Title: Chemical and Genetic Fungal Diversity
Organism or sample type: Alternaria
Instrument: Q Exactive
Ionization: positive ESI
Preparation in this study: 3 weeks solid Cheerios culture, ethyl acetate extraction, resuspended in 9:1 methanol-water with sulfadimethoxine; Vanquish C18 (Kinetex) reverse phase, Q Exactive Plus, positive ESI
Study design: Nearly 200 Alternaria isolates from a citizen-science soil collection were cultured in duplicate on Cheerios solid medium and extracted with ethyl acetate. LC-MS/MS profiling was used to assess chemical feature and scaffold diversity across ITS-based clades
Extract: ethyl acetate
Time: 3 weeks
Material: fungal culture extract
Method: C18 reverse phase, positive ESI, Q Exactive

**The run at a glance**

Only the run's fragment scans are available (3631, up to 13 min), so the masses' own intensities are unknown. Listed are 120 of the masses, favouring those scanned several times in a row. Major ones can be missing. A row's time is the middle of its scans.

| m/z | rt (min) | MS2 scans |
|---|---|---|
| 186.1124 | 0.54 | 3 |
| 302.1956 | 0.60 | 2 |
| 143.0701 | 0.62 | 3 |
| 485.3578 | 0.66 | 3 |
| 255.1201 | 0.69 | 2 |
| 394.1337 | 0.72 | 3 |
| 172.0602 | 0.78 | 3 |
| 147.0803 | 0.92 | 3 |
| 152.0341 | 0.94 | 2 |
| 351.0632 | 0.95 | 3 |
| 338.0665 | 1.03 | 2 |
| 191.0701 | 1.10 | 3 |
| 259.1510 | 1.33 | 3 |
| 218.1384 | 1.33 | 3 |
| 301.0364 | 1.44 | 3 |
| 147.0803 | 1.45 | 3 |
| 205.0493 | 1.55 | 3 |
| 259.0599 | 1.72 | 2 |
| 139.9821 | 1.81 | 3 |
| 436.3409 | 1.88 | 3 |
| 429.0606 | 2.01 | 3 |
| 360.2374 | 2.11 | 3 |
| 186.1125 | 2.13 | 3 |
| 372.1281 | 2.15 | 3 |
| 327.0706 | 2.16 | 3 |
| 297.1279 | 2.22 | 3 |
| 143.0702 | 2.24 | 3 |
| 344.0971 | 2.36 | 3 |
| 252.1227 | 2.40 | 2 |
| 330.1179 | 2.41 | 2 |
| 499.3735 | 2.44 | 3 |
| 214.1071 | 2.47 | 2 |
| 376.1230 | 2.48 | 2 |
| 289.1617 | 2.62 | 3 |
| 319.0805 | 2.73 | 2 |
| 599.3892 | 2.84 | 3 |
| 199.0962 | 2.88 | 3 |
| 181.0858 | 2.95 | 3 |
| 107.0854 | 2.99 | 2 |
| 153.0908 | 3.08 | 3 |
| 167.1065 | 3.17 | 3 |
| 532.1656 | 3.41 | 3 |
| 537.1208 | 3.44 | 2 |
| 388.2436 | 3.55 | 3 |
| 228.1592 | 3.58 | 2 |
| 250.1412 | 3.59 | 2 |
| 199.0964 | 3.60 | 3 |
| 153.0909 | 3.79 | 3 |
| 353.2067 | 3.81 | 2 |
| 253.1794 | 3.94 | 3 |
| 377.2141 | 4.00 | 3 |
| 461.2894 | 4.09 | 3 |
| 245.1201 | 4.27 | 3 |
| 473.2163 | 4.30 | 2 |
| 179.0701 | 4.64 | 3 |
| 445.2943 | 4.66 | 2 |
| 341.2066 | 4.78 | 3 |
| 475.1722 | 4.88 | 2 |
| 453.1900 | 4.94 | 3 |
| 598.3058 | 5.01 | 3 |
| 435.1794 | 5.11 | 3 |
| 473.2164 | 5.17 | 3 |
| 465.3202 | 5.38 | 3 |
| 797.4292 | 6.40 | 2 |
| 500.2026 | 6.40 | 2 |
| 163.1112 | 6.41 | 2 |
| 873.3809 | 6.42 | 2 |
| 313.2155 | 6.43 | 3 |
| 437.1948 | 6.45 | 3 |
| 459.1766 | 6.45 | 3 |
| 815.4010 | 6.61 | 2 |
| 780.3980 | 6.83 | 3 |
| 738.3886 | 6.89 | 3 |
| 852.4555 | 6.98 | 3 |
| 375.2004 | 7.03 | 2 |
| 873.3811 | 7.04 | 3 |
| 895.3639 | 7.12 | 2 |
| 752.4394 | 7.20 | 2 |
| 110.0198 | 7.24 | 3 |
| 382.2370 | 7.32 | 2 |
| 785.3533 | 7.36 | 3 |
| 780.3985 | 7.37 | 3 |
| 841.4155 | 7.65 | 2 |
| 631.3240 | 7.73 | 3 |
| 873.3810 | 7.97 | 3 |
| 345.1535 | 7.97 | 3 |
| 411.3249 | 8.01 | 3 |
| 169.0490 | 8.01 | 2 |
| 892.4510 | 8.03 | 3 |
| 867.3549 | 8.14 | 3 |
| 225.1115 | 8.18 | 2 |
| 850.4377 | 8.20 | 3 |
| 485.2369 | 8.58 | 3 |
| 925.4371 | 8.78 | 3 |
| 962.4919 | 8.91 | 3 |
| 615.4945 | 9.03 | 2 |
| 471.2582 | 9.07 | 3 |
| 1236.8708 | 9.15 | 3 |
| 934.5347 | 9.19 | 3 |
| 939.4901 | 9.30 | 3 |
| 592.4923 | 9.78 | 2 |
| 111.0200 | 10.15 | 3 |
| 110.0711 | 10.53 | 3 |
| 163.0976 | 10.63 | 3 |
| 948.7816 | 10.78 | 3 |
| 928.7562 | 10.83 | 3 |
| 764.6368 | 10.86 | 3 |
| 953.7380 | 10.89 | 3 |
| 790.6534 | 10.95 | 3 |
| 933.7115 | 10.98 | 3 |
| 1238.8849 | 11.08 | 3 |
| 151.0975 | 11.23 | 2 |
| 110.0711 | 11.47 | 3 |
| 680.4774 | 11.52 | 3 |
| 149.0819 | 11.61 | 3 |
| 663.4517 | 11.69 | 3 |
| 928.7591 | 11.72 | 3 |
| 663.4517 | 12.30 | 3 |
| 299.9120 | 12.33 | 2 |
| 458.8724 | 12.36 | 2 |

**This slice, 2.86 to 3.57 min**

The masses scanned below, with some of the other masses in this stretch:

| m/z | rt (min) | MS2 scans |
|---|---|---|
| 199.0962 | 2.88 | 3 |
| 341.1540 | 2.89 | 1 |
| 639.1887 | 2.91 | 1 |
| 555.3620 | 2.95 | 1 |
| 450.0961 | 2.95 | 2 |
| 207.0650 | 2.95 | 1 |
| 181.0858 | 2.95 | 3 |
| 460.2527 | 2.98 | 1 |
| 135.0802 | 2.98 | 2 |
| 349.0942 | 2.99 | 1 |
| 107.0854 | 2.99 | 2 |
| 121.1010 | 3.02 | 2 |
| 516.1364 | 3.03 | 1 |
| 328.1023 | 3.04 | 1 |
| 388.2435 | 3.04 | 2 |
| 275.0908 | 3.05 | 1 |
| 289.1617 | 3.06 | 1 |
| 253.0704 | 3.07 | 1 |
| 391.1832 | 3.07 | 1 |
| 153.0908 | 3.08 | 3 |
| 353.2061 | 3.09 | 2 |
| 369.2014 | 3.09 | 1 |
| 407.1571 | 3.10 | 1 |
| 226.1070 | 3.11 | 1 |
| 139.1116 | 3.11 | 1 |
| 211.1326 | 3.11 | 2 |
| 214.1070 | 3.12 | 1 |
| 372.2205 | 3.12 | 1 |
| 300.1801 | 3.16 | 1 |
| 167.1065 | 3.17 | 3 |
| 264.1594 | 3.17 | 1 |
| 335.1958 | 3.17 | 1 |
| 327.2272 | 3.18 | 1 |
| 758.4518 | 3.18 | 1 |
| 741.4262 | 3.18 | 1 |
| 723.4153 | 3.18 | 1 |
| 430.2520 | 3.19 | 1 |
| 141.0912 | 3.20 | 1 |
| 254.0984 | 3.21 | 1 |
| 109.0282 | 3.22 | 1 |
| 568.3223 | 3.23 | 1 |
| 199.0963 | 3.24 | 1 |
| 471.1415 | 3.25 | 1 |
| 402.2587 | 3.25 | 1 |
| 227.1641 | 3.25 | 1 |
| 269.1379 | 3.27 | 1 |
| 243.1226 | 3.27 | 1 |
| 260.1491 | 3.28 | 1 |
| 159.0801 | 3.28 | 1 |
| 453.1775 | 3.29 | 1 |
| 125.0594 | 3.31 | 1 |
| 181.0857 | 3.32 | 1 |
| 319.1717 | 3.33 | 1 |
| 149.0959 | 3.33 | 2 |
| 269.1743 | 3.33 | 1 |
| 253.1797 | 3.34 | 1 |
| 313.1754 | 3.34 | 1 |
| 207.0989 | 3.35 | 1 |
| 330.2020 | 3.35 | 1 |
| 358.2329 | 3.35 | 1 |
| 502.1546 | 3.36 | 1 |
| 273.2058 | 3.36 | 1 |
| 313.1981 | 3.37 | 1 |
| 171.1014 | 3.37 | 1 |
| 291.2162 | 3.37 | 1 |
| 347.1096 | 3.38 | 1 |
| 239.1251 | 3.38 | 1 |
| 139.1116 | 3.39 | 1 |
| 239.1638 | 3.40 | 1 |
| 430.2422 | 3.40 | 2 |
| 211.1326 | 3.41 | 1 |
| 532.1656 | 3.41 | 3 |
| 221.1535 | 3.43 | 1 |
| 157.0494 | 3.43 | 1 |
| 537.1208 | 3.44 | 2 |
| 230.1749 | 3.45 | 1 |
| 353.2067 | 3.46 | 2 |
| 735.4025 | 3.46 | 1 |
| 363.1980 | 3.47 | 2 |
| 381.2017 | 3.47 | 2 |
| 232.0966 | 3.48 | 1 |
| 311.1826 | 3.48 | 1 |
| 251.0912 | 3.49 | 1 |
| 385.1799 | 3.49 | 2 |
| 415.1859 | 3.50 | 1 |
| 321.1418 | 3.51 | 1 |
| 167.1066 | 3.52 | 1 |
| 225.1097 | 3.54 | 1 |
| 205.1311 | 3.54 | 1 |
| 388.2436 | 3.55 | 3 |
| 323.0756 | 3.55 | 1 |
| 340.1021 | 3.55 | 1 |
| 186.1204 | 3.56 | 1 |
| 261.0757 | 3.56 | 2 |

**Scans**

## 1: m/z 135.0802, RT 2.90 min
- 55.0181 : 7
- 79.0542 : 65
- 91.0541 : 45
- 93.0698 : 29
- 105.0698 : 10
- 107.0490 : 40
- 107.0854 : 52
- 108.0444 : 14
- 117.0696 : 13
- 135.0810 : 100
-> Composition C9H11O+; not identified further.
Fragment ions:
- 135.0810 C9H11O+ precursor
- 117.0696 C9H9+ loss of H2O
- 107.0854 C8H11+ loss of CO
- 107.0490 C7H7O+ loss of C2H4
- 105.0698 C8H9+ loss of CH2O
- 93.0698 C7H9+ loss of C2H2O
- 91.0541 C7H7+ loss of C2H4O
- 79.0542 C6H7+ loss of C3H4O
- 55.0181 C3H3O+ loss of C6H8

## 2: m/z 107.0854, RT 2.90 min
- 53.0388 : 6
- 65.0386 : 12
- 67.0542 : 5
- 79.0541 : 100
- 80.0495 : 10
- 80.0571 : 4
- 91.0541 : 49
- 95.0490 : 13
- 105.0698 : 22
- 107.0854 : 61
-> Composition C8H11+; not identified further.
Fragment ions:
- 107.0854 C8H11+ precursor
- 91.0541 C7H7+ loss of CH4
- 79.0541 C6H7+ loss of C2H4
- 67.0542 C5H7+ loss of C3H4
- 65.0386 C5H5+ loss of C3H6
- 53.0388 C4H5+ loss of C4H6

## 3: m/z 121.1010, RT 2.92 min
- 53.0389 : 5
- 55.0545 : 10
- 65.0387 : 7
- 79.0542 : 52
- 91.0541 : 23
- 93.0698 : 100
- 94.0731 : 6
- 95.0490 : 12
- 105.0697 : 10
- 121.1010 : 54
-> Composition C9H13+; not identified further.
Fragment ions:
- 121.1010 C9H13+ precursor
- 105.0697 C8H9+ loss of CH4
- 93.0698 C7H9+ loss of C2H4
- 91.0541 C7H7+ loss of C2H6
- 79.0542 C6H7+ loss of C3H6
- 65.0387 C5H5+ loss of C4H8
- 55.0545 C4H7+ loss of C5H6
- 53.0389 C4H5+ loss of C5H8

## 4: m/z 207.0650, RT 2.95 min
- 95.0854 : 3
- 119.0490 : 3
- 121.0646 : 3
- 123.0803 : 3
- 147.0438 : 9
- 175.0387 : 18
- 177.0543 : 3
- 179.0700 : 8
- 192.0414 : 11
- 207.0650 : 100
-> Precursor ion composition C11H11O4+; no structure assigned.
Fragment ions:
- 207.0650 C11H11O4+ precursor
- 192.0414 C10H8O4+•
- 179.0700 C10H11O3+ loss of CO
- 177.0543 C10H9O3+ loss of CH2O
- 175.0387 C10H7O3+ loss of CH4O
- 147.0438 C9H7O2+ loss of C2H4O2
- 123.0803 C8H11O+ loss of C3O3
- 121.0646 C8H9O+ loss of C3H2O3
- 119.0490 C8H7O+ loss of C3H4O3

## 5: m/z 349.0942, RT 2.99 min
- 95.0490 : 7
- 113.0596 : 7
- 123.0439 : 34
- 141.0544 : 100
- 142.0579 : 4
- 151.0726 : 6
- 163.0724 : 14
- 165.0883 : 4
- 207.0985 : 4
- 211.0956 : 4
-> By mass alone: 141.0544 C7H9O3+, 123.0439 C7H7O2+, 113.0596 C6H9O2+, 95.0490 C6H7O+.

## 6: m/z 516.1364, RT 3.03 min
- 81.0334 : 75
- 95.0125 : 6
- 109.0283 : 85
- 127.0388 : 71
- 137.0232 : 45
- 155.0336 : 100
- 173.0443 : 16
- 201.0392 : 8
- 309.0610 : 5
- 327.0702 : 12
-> Ion C21H26NO14+, likely [M+NH4]+ of C21H22O14; structure open.
Fragment ions:
- 327.0702 C14H15O9+ loss of C7H11NO5
- 309.0610 C14H13O8+
- 201.0392 C8H9O6+
- 173.0443 C7H9O5+
- 155.0336 C7H7O4+
- 137.0232 C7H5O3+
- 127.0388 C6H7O3+
- 109.0283 C6H5O2+
- 95.0125 C5H3O2+
- 81.0334 C5H5O+

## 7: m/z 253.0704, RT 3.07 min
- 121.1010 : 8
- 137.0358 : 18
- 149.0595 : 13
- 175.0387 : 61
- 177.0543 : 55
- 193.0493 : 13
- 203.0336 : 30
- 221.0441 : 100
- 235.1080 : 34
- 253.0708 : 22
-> Ion C12H13O6+, likely [M+H]+ of C12H12O6; structure open.
Fragment ions:
- 253.0708 C12H13O6+ precursor
- 221.0441 C11H9O5+ loss of CH4O
- 203.0336 C11H7O4+
- 193.0493 C10H9O4+ loss of C2H4O2
- 177.0543 C10H9O3+ loss of C2H4O3
- 175.0387 C10H7O3+ loss of C2H6O3
- 149.0595 C9H9O2+ loss of C3H4O4
- 121.1010 C9H13+ loss of C3O6

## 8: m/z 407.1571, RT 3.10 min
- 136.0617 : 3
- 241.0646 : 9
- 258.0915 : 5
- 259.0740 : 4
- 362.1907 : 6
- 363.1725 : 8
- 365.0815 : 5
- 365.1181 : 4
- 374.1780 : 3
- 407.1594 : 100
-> Composition C18H28KN2O6+; not identified further. This ion alone may not settle the call.

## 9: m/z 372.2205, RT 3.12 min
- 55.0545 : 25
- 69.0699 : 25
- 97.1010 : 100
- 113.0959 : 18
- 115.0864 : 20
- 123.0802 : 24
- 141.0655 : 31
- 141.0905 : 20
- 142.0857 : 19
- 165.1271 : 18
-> By mass alone: 165.1271 C11H17O+, 142.0857 C7H12NO2+, 141.0905 C8H13O2+, 141.0655 C6H9N2O2+, 123.0802 C8H11O+, 115.0864 C5H11N2O+, 113.0959 C7H13O+, 97.1010 C7H13+, 69.0699 C5H9+, 55.0545 C4H7+.

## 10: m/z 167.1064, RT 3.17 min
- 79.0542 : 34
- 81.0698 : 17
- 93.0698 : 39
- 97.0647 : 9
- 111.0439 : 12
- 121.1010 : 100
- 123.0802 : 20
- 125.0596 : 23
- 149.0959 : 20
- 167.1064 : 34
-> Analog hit: FA 9:2 | [M+H]+ | delta +12.0000 | +C. Formula C10H14O2, [M+H]+. The formula is firmer than the structure.
Fragment ions:
- 167.1064 C10H15O2+ precursor
- 149.0959 C10H13O+ loss of H2O
- 125.0596 C7H9O2+ loss of C3H6
- 123.0802 C8H11O+ loss of C2H4O
- 121.1010 C9H13+ loss of CH2O2
- 111.0439 C6H7O2+ loss of C4H8
- 97.0647 C6H9O+ loss of C4H6O
- 93.0698 C7H9+ loss of C3H6O2
- 81.0698 C6H9+ loss of C4H6O2
- 79.0542 C6H7+ loss of C4H8O2

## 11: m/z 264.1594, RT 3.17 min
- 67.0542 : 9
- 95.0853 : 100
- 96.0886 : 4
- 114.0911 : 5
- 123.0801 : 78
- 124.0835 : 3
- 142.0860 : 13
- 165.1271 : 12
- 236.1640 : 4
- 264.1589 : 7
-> Composition C15H22NO3+; not identified further.
Fragment ions:
- 264.1589 C15H22NO3+ precursor
- 236.1640 C14H22NO2+ loss of CO
- 165.1271 C11H17O+ loss of C4H5NO2
- 142.0860 C7H12NO2+ loss of C8H10O
- 123.0801 C8H11O+ loss of C7H11NO2
- 114.0911 C6H12NO+ loss of C9H10O2
- 95.0853 C7H11+ loss of C8H11NO3
- 67.0542 C5H7+ loss of C10H15NO3

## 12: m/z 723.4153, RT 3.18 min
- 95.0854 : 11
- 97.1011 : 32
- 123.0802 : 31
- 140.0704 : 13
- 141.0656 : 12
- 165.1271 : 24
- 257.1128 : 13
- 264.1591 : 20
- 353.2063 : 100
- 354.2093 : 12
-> By mass alone: 165.1271 C11H17O+, 141.0656 C6H9N2O2+, 140.0704 C7H10NO2+, 123.0802 C8H11O+, 97.1011 C7H13+, 95.0854 C7H11+.

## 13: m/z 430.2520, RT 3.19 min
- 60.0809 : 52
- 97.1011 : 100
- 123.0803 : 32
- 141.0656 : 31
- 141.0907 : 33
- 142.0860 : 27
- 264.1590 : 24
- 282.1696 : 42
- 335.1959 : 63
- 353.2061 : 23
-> By mass alone: 142.0860 C7H12NO2+, 141.0907 C8H13O2+, 141.0656 C6H9N2O2+, 123.0803 C8H11O+, 97.1011 C7H13+, 60.0809 C3H10N+.

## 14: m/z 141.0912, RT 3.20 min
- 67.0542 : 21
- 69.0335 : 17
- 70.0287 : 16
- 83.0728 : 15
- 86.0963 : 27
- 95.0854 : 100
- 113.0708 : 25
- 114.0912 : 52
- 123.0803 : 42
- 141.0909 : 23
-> Neutral losses: H2O to 123.0803, CH2O2 to 95.0854. By mass alone: 123.0803 C8H11O+, 113.0708 C5H9N2O+, 95.0854 C7H11+, 70.0287 C3H4NO+, 69.0335 C4H5O+, 67.0542 C5H7+.

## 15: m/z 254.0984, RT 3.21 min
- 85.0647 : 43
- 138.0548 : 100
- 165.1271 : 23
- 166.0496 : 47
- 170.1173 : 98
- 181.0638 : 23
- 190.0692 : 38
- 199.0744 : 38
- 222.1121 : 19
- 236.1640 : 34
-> By mass alone: 170.1173 C9H16NO2+, 85.0647 C5H9O+.

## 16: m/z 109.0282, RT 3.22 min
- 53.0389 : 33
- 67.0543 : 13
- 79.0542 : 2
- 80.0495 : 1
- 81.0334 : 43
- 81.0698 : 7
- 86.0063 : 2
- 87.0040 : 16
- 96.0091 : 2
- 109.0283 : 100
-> Tentatively 5-Hydroxymethyl-2-furancarboxaldehyde, O=Cc1ccc(CO)o1 or a related isomer (C6H6O3, [M+H-H2O]+).
Candidates, with the chance of each:
- 5-Hydroxymethyl-2-furancarboxaldehyde, O=Cc1ccc(CO)o1 as [M+H-H2O]+: 0.27
- 1,4-benzoquinone, O=C1C=CC(=O)C=C1 as [M+H]+: 0.04
- none of these: 0.69
Fragment ions:
- 109.0283 C6H5O2+ precursor
- 81.0334 C5H5O+ loss of CO
- 53.0389 C4H5+ loss of C2O2

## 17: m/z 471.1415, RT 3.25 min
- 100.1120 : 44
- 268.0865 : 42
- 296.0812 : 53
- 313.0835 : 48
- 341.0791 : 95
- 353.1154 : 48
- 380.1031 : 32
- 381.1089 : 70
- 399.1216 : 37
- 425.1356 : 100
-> Neutral losses: CH2O2 to 425.1356. By mass alone: 100.1120 C6H14N+.

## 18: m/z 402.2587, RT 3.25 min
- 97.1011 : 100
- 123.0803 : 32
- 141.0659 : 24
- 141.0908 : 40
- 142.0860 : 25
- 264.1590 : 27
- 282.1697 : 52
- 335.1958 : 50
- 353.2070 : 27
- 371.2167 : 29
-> Neutral losses: CH5N to 371.2167. By mass alone: 142.0860 C7H12NO2+, 141.0908 C8H13O2+, 141.0659 C6H9N2O2+, 123.0803 C8H11O+, 97.1011 C7H13+. Formula candidates: C19H36N3O6+ 0.43.

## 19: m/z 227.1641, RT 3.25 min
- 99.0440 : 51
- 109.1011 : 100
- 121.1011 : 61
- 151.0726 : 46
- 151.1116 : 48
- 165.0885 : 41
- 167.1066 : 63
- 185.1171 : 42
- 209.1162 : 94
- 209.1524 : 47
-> Ion C13H23O3+, likely [M+H]+ of C13H22O3; structure open.
Fragment ions:
- 209.1524 C13H21O2+ loss of H2O
- 185.1171 C10H17O3+ loss of C3H6
- 167.1066 C10H15O2+ loss of C3H8O
- 151.1116 C10H15O+ loss of C3H8O2
- 121.1011 C9H13+ loss of C4H10O3
- 109.1011 C8H13+ loss of C5H10O3
- 99.0440 C5H7O2+ loss of C8H16O

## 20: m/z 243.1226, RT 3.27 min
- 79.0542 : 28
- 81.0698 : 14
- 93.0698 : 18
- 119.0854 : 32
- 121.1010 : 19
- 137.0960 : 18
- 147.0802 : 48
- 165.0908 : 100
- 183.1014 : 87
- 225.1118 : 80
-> Ion C12H19O5+, likely [M+H]+ of C12H18O5; structure open.
Fragment ions:
- 225.1118 C12H17O4+ loss of H2O
- 183.1014 C10H15O3+ loss of C2H4O2
- 165.0908 C10H13O2+ loss of C2H6O3
- 147.0802 C10H11O+
- 137.0960 C9H13O+ loss of C3H6O4
- 121.1010 C9H13+ loss of C3H6O5
- 119.0854 C9H11+ loss of C3H8O5
- 93.0698 C7H9+ loss of C5H10O5
- 81.0698 C6H9+ loss of C6H10O5
- 79.0542 C6H7+ loss of C6H12O5

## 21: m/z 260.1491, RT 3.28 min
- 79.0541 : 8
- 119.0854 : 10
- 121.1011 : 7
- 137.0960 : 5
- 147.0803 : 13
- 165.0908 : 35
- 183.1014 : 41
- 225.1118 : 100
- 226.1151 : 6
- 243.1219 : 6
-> Ion C12H22NO5+, likely [M+NH4]+ of C12H18O5; structure open. Class: Prenol lipids.
Fragment ions:
- 243.1219 C12H19O5+ loss of NH3
- 225.1118 C12H17O4+ loss of H2O + NH3
- 183.1014 C10H15O3+ loss of C2H7NO2
- 165.0908 C10H13O2+
- 147.0803 C10H11O+
- 137.0960 C9H13O+ loss of C3H9NO4
- 121.1011 C9H13+ loss of C3H9NO5
- 119.0854 C9H11+
- 79.0541 C6H7+ loss of C6H15NO5

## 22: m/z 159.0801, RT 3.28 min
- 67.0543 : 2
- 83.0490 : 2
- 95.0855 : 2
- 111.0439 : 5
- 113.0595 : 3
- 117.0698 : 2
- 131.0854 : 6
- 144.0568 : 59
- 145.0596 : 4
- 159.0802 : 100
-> Ion C11H11O+, likely [M+H]+ of C11H10O; structure open.
Candidates for C11H10O [M+H]+, with the chance of each:
- 2-methoxynaphthalene, COc1ccc2ccccc2c1: 0.07
- 1-methoxynaphthalene, COc1cccc2ccccc12: 0.07
- none of these: 0.86
Fragment ions:
- 159.0802 C11H11O+ precursor
- 144.0568 C10H8O+•
- 131.0854 C10H11+ loss of CO

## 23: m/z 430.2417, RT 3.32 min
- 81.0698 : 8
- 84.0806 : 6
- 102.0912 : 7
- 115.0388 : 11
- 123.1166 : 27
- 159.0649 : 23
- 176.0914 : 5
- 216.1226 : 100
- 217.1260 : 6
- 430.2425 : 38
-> [M+H]+ of C21H35NO8, probably COC(=O)CCC(=O)OCCN1C(C)(C)CC(OC(=O)CCC(=O)OC)CC1(C)C. Class: Carboxylic acids and derivatives.
Candidates for C21H35NO8 [M+H]+, with the chance of each:
- COC(=O)CCC(=O)OCCN1C(C)(C)CC(OC(=O)CCC(=O)OC)CC1(C)C: 0.78
- none of these: 0.22
Fragment ions:
- 430.2425 C21H36NO8+ precursor
- 216.1226 C10H18NO4+
- 176.0914 C7H14NO4+
- 159.0649 C7H11O4+ from *CCOC(=O)CCC(=O)OC
- 123.1166 C9H15+
- 115.0388 C5H7O3+ from *C(=O)CCC(=O)OC
- 102.0912 C5H12NO+
- 84.0806 C5H10N+ tetrahydropyridinium (piperidine type)
- 81.0698 C6H9+

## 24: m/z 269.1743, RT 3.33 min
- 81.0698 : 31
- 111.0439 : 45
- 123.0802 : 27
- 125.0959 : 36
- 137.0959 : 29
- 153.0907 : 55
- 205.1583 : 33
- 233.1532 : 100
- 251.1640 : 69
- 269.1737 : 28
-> Composition C15H25O4+; not identified further.
Fragment ions:
- 269.1737 C15H25O4+ precursor
- 251.1640 C15H23O3+ loss of H2O
- 233.1532 C15H21O2+ loss of 2 H2O
- 205.1583 C14H21O+ loss of CH2O2 + H2O
- 153.0907 C9H13O2+ loss of C6H12O2
- 137.0959 C9H13O+ loss of C6H12O3
- 125.0959 C8H13O+ loss of C7H12O3
- 123.0802 C8H11O+ loss of C7H14O3
- 111.0439 C6H7O2+ loss of C9H18O2
- 81.0698 C6H9+ loss of C9H16O4

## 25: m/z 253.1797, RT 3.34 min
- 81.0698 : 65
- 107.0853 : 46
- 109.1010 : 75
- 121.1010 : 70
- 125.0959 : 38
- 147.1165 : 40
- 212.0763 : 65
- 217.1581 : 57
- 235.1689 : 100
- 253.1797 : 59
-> Composition C15H25O3+; not identified further.
Fragment ions:
- 253.1797 C15H25O3+ precursor
- 235.1689 C15H23O2+ loss of H2O
- 217.1581 C15H21O+ loss of 2 H2O
- 147.1165 C11H15+ loss of C4H10O3
- 125.0959 C8H13O+ loss of C7H12O2
- 121.1010 C9H13+ loss of C6H12O3
- 109.1010 C8H13+ loss of C7H12O3
- 107.0853 C8H11+ loss of C7H14O3
- 81.0698 C6H9+ loss of C9H16O3

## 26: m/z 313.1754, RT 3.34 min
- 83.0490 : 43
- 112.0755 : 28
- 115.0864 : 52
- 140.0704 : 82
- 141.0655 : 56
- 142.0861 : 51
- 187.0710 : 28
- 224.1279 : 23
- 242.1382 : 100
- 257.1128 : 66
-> Composition C15H25N2O5+; not identified further. This ion alone may not settle the call.
Fragment ions:
- 257.1128 C11H17N2O5+ loss of C4H8
- 242.1382 C12H20NO4+ loss of C3H5NO
- 224.1279 C12H18NO3+ loss of C3H7NO2
- 187.0710 C7H11N2O4+ loss of C8H14O
- 142.0861 C7H12NO2+ loss of C8H13NO3
- 141.0655 C6H9N2O2+ loss of C9H16O3
- 140.0704 C7H10NO2+ loss of C8H15NO3
- 115.0864 C5H11N2O+ loss of C10H14O4
- 112.0755 C6H10NO+
- 83.0490 C5H7O+

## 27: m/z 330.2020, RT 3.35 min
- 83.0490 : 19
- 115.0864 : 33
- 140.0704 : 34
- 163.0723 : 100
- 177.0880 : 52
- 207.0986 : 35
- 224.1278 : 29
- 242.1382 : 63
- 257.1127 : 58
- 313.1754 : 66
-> Ion C15H28N3O5+, likely [M+NH4]+ of C15H24N2O5; structure open.
Fragment ions:
- 313.1754 C15H25N2O5+ loss of NH3
- 257.1127 C11H17N2O5+ loss of C4H11N
- 242.1382 C12H20NO4+ loss of C3H8N2O
- 224.1278 C12H18NO3+ loss of C3H10N2O2
- 140.0704 C7H10NO2+ loss of C8H18N2O3
- 115.0864 C5H11N2O+
- 83.0490 C5H7O+

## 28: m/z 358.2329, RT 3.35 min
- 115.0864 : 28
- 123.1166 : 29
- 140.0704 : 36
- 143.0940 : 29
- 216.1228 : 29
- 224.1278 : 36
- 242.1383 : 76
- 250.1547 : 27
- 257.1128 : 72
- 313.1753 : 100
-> Best ion formula, uncertain: C17H32N3O5+.
Fragment ions:
- 313.1753 C15H25N2O5+ loss of C2H7N
- 257.1128 C11H17N2O5+ loss of C6H15N
- 242.1383 C12H20NO4+ loss of C5H12N2O
- 224.1278 C12H18NO3+ loss of C5H14N2O2
- 216.1228 C10H18NO4+ loss of C7H14N2O
- 140.0704 C7H10NO2+
- 123.1166 C9H15+
- 115.0864 C5H11N2O+

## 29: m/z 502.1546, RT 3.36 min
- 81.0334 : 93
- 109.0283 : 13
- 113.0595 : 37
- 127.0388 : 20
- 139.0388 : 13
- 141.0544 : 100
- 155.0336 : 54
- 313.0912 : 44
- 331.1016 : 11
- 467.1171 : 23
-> Best ion formula, uncertain: C21H28NO13+.
Fragment ions:
- 467.1171 C21H23O12+ loss of H2O + NH3
- 331.1016 C14H19O9+ loss of C7H9NO4
- 313.0912 C14H17O8+ loss of C7H11NO5
- 155.0336 C7H7O4+
- 141.0544 C7H9O3+
- 139.0388 C7H7O3+
- 127.0388 C6H7O3+
- 113.0595 C6H9O2+
- 109.0283 C6H5O2+
- 81.0334 C5H5O+

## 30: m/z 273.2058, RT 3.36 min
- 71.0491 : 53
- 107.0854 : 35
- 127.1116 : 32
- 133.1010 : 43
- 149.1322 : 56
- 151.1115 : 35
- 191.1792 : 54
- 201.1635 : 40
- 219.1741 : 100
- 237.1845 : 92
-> Ion C15H29O4+, likely [M+H]+ of C15H28O4; structure open.
Fragment ions:
- 237.1845 C15H25O2+ loss of 2 H2O
- 219.1741 C15H23O+ loss of 3 H2O
- 201.1635 C15H21+
- 191.1792 C14H23+
- 149.1322 C11H17+
- 133.1010 C10H13+
- 127.1116 C8H15O+ loss of C7H14O3
- 107.0854 C8H11+
- 71.0491 C4H7O+

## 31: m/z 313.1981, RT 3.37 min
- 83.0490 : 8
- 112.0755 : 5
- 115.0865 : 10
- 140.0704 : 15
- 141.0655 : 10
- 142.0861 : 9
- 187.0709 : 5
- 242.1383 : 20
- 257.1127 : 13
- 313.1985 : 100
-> Composition C15H30NaO5+; not identified further. This ion alone may not settle the call.

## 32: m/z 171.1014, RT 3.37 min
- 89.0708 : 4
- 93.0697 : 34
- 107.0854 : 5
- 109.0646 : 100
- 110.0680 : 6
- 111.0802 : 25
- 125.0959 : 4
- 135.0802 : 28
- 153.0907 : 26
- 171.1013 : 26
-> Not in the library, but it fragments like a known compound (CC=CC(CC(=O)O)CC(=O)O) offset by -1.9793 = +CH2 -O. That gives C9H14O3 ([M+H]+). Treat the relationship as a lead only.
Fragment ions:
- 171.1013 C9H15O3+ precursor
- 153.0907 C9H13O2+ loss of H2O
- 135.0802 C9H11O+ loss of 2 H2O
- 125.0959 C8H13O+ loss of CH2O2
- 111.0802 C7H11O+ loss of C2H4O2
- 109.0646 C7H9O+ loss of C2H6O2
- 107.0854 C8H11+ loss of CH2O2 + H2O
- 93.0697 C7H9+ loss of C2H6O3

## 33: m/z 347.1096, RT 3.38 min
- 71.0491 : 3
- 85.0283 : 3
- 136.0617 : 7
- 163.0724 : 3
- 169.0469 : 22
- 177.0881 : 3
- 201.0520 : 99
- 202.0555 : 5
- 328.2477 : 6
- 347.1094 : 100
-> Ion C16H20NaO7+, likely [M+Na]+ of C16H20O7; structure open.
Fragment ions:
- 347.1094 C16H20NaO7+ precursor
- 201.0520 C10H10NaO3+ loss of C6H10O4
- 169.0469 C6H10NaO4+ loss of C10H10O3

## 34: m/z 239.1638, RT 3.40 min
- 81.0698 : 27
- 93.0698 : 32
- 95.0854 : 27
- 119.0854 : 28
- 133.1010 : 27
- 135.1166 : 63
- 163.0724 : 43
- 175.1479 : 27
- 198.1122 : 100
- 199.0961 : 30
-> Composition C14H23O3+; not identified further.
Fragment ions:
- 175.1479 C13H19+ loss of CH2O2 + H2O
- 135.1166 C10H15+ loss of C4H8O3
- 133.1010 C10H13+ loss of C4H10O3
- 119.0854 C9H11+ loss of C5H12O3
- 95.0854 C7H11+ loss of C7H12O3
- 93.0698 C7H9+ loss of C7H14O3
- 81.0698 C6H9+ loss of C8H14O3

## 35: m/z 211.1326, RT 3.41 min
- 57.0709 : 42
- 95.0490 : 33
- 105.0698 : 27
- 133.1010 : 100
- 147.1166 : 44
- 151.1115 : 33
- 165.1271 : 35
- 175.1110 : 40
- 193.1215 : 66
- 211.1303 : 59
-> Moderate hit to Jasmonic acid, OC(=O)CC1CCC(=O)C1CC=CCC; C12H18O3 as [M+H]+. The formula is firmer than the structure. Class: Fatty Acyls.
Fragment ions:
- 211.1303 C12H19O3+ precursor
- 193.1215 C12H17O2+ loss of H2O
- 175.1110 C12H15O+ loss of 2 H2O
- 165.1271 C11H17O+ loss of CH2O2
- 151.1115 C10H15O+ loss of C2H4O2
- 147.1166 C11H15+ loss of CH2O2 + H2O
- 133.1010 C10H13+ loss of C2H6O3
- 105.0698 C8H9+ loss of C4H10O3
- 95.0490 C6H7O+ loss of C6H12O2

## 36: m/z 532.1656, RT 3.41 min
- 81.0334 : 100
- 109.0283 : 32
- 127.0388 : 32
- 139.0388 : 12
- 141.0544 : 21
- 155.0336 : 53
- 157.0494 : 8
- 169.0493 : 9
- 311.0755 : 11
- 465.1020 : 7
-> Ion C22H30NO14+, likely [M+NH4]+ of C22H26O14; structure open.
Fragment ions:
- 465.1020 C21H21O12+
- 311.0755 C14H15O8+
- 169.0493 C8H9O4+
- 157.0494 C7H9O4+
- 155.0336 C7H7O4+
- 141.0544 C7H9O3+
- 139.0388 C7H7O3+
- 127.0388 C6H7O3+
- 109.0283 C6H5O2+
- 81.0334 C5H5O+

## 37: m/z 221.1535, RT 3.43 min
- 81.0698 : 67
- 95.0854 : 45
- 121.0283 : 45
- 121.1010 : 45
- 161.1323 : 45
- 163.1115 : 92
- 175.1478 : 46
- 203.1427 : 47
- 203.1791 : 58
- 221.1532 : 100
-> Composition C14H21O2+; not identified further.
Fragment ions:
- 221.1532 C14H21O2+ precursor
- 203.1427 C14H19O+ loss of H2O
- 175.1478 C13H19+ loss of CH2O2
- 163.1115 C11H15O+ loss of C3H6O
- 161.1323 C12H17+ loss of C2H4O2
- 121.1010 C9H13+ loss of C5H8O2
- 121.0283 C7H5O2+ loss of C7H16
- 95.0854 C7H11+ loss of C7H10O2
- 81.0698 C6H9+ loss of C8H12O2

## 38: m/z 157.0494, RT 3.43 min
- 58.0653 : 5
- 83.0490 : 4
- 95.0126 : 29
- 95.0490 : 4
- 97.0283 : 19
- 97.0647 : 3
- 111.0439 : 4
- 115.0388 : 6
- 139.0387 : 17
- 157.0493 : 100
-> Composition C7H9O4+; not identified further.
Fragment ions:
- 157.0493 C7H9O4+ precursor
- 139.0387 C7H7O3+ loss of H2O
- 115.0388 C5H7O3+ loss of C2H2O
- 111.0439 C6H7O2+ loss of CH2O2
- 97.0283 C5H5O2+ loss of C2H4O2
- 95.0490 C6H7O+ loss of CH2O3
- 95.0126 C5H3O2+ loss of C2H6O2
- 83.0490 C5H7O+ loss of C2H2O3

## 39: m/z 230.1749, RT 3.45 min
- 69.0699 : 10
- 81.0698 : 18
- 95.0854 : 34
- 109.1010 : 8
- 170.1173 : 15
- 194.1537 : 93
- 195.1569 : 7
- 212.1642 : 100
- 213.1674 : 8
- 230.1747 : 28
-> Ion C12H24NO3+, likely [M+H]+ of C12H23NO3; structure open.
Fragment ions:
- 230.1747 C12H24NO3+ precursor
- 212.1642 C12H22NO2+ loss of H2O
- 194.1537 C12H20NO+ loss of 2 H2O
- 170.1173 C9H16NO2+ loss of C3H8O
- 109.1010 C8H13+ loss of C4H11NO3
- 95.0854 C7H11+ loss of C5H13NO3
- 81.0698 C6H9+ loss of C6H15NO3
- 69.0699 C5H9+ loss of C7H15NO3

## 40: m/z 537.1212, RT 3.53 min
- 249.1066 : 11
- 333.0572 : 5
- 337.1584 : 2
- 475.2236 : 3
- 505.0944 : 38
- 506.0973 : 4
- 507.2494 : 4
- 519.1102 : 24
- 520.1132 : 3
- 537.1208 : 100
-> Appears at about the same time as scan 36, and the two masses fit one molecule, C22H26O14, as [M+NH4]+ there and [M+Na]+ here. So this ion is probably C22H26NaO14+.
Fragment ions:
- 537.1208 C22H26NaO14+ precursor
- 519.1102 C22H24NaO13+ loss of H2O
- 505.0944 C21H22NaO13+ loss of CH4O
- 333.0572 C14H14NaO8+

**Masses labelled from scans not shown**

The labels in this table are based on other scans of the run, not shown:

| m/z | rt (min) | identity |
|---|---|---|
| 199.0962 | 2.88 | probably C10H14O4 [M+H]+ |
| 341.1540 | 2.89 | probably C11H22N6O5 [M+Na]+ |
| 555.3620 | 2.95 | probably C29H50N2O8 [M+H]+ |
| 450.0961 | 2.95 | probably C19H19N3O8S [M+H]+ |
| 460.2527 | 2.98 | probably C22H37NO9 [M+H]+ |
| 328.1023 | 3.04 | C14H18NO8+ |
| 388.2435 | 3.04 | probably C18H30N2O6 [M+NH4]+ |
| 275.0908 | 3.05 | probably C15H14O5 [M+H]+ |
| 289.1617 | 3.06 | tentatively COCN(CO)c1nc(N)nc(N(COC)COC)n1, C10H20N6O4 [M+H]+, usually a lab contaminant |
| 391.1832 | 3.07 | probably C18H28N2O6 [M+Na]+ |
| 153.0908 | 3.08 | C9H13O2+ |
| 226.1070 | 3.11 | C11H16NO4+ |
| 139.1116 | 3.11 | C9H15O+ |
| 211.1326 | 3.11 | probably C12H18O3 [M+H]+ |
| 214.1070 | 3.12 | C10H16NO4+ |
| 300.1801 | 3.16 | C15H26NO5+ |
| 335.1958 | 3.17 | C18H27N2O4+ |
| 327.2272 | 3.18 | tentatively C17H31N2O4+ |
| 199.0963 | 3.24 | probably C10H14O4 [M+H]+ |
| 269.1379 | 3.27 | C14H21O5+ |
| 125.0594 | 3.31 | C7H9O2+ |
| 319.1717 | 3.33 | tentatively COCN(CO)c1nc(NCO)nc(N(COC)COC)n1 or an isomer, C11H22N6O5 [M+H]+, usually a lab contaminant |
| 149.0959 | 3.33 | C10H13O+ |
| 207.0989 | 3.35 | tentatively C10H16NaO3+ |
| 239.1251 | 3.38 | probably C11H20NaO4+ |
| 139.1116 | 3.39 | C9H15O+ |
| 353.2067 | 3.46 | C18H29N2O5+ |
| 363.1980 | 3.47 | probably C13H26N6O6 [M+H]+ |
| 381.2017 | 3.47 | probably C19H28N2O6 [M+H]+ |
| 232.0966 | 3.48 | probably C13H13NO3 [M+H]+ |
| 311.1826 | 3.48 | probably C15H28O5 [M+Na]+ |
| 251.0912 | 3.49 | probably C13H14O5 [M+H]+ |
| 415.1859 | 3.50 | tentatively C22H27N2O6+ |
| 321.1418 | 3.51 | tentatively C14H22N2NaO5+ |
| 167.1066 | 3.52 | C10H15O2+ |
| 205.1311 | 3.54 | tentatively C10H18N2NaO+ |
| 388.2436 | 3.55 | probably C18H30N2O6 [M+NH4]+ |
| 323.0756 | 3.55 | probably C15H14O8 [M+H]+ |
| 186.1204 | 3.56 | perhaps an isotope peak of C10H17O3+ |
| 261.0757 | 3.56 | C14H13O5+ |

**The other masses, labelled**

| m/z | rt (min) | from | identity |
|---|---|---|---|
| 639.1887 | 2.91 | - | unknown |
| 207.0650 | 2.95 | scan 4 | C11H11O4+ |
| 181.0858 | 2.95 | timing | probably [M+H-H2O]+ of the molecule that gives 199.0962 (C10H14O4) |
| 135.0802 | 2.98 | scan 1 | C9H11O+ |
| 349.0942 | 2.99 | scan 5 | unknown |
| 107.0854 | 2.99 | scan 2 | C8H11+ |
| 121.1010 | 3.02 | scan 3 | C9H13+ |
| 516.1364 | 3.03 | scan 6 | probably C21H22O14 [M+NH4]+ |
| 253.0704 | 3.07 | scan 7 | probably C12H12O6 [M+H]+ |
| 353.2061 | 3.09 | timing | probably [M+H-H2O]+ of the molecule that gives 388.2435 (C18H30N2O6) |
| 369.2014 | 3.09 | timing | probably [M+H]+ of the molecule that gives 391.1832 (C18H28N2O6) |
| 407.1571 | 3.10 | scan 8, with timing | probably [M+K]+ of the molecule that gives 391.1832 (C18H28N2O6) |
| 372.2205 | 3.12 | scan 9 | unknown |
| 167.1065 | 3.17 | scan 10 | probably C10H14O2 [M+H]+ |
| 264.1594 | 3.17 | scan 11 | C15H22NO3+ |
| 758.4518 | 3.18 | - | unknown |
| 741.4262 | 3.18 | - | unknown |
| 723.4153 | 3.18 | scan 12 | unknown |
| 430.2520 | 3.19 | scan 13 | unknown |
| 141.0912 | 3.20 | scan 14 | unknown |
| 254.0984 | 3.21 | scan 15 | unknown |
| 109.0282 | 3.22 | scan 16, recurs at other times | tentatively 5-Hydroxymethyl-2-furancarboxaldehyde or an isomer, C6H6O3 [M+H-H2O]+ (perhaps background, or a peak's tail) |
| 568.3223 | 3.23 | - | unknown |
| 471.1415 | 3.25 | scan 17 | unknown |
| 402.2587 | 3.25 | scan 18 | unknown |
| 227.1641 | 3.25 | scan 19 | probably C13H22O3 [M+H]+ |
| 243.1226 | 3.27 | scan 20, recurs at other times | probably C12H18O5 [M+H]+ (perhaps background, or a peak's tail) |
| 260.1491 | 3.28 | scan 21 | probably C12H18O5 [M+NH4]+ |
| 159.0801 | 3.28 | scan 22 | probably C11H10O [M+H]+ |
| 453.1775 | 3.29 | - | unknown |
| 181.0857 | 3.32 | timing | probably [M+H-H2O]+ of the molecule that gives 199.0963 (C10H14O4) |
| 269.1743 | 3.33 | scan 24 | C15H25O4+ |
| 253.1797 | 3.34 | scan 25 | C15H25O3+ |
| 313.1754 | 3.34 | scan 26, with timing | probably [M+H]+ of the molecule that gives 330.2020 (C15H24N2O5) |
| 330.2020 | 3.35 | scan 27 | probably C15H24N2O5 [M+NH4]+ |
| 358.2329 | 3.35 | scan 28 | tentatively C17H32N3O5+ |
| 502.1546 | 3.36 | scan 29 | tentatively C21H28NO13+ |
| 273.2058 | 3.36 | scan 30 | probably C15H28O4 [M+H]+ |
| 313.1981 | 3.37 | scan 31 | probably C15H30NaO5+ |
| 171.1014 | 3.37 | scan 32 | probably C9H14O3 [M+H]+ |
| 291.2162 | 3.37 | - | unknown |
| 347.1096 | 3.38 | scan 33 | probably C16H20O7 [M+Na]+ |
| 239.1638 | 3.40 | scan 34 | C14H23O3+ |
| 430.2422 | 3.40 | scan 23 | likely COC(=O)CCC(=O)OCCN1C(C)(C)CC(OC(=O)CCC(=O)OC)CC1(C)C, C21H35NO8 [M+H]+, usually a lab contaminant |
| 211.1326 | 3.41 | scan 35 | tentatively Jasmonic acid or an isomer, C12H18O3 [M+H]+ |
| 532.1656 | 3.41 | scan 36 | probably C22H26O14 [M+NH4]+ |
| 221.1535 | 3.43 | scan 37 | C14H21O2+ |
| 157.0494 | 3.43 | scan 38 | C7H9O4+ |
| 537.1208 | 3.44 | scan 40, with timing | probably [M+Na]+ of the molecule that gives 532.1656 (C22H26O14) |
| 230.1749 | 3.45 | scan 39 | probably C12H23NO3 [M+H]+ |
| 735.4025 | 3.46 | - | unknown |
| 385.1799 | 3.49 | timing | probably [M+Na]+ of the molecule that gives 363.1980 (C13H26N6O6) |
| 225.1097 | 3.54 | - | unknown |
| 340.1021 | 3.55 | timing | probably [M+NH4]+ of the molecule that gives 323.0756 (C15H14O8) |

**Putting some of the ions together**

- At 2.88 min, 2 masses probably come from one molecule, C10H14O4: 199.0962 [M+H]+ and 181.0858 [M+H-H2O]+.
- At 3.04 min, 2 masses probably come from one molecule, C18H30N2O6: 388.2435 [M+NH4]+ and 353.2061 [M+H-H2O]+.
- At 3.07 min, 3 masses probably come from one molecule, C18H28N2O6: 391.1832 [M+Na]+, 369.2014 [M+H]+ and 407.1571 [M+K]+.
- At 3.24 min, 2 masses probably come from one molecule, C10H14O4: 199.0963 [M+H]+ and 181.0857 [M+H-H2O]+.
- At 3.35 min, 2 masses probably come from one molecule, C15H24N2O5: 330.2020 [M+NH4]+ and 313.1754 [M+H]+.
- At 3.41 min, 2 masses probably come from one molecule, C22H26O14: 532.1656 [M+NH4]+ and 537.1208 [M+Na]+.
- At 3.47 min, 2 masses probably come from one molecule, C13H26N6O6: 363.1980 [M+H]+ and 385.1799 [M+Na]+.
- At 3.55 min, 2 masses probably come from one molecule, C15H14O8: 323.0756 [M+H]+ and 340.1021 [M+NH4]+.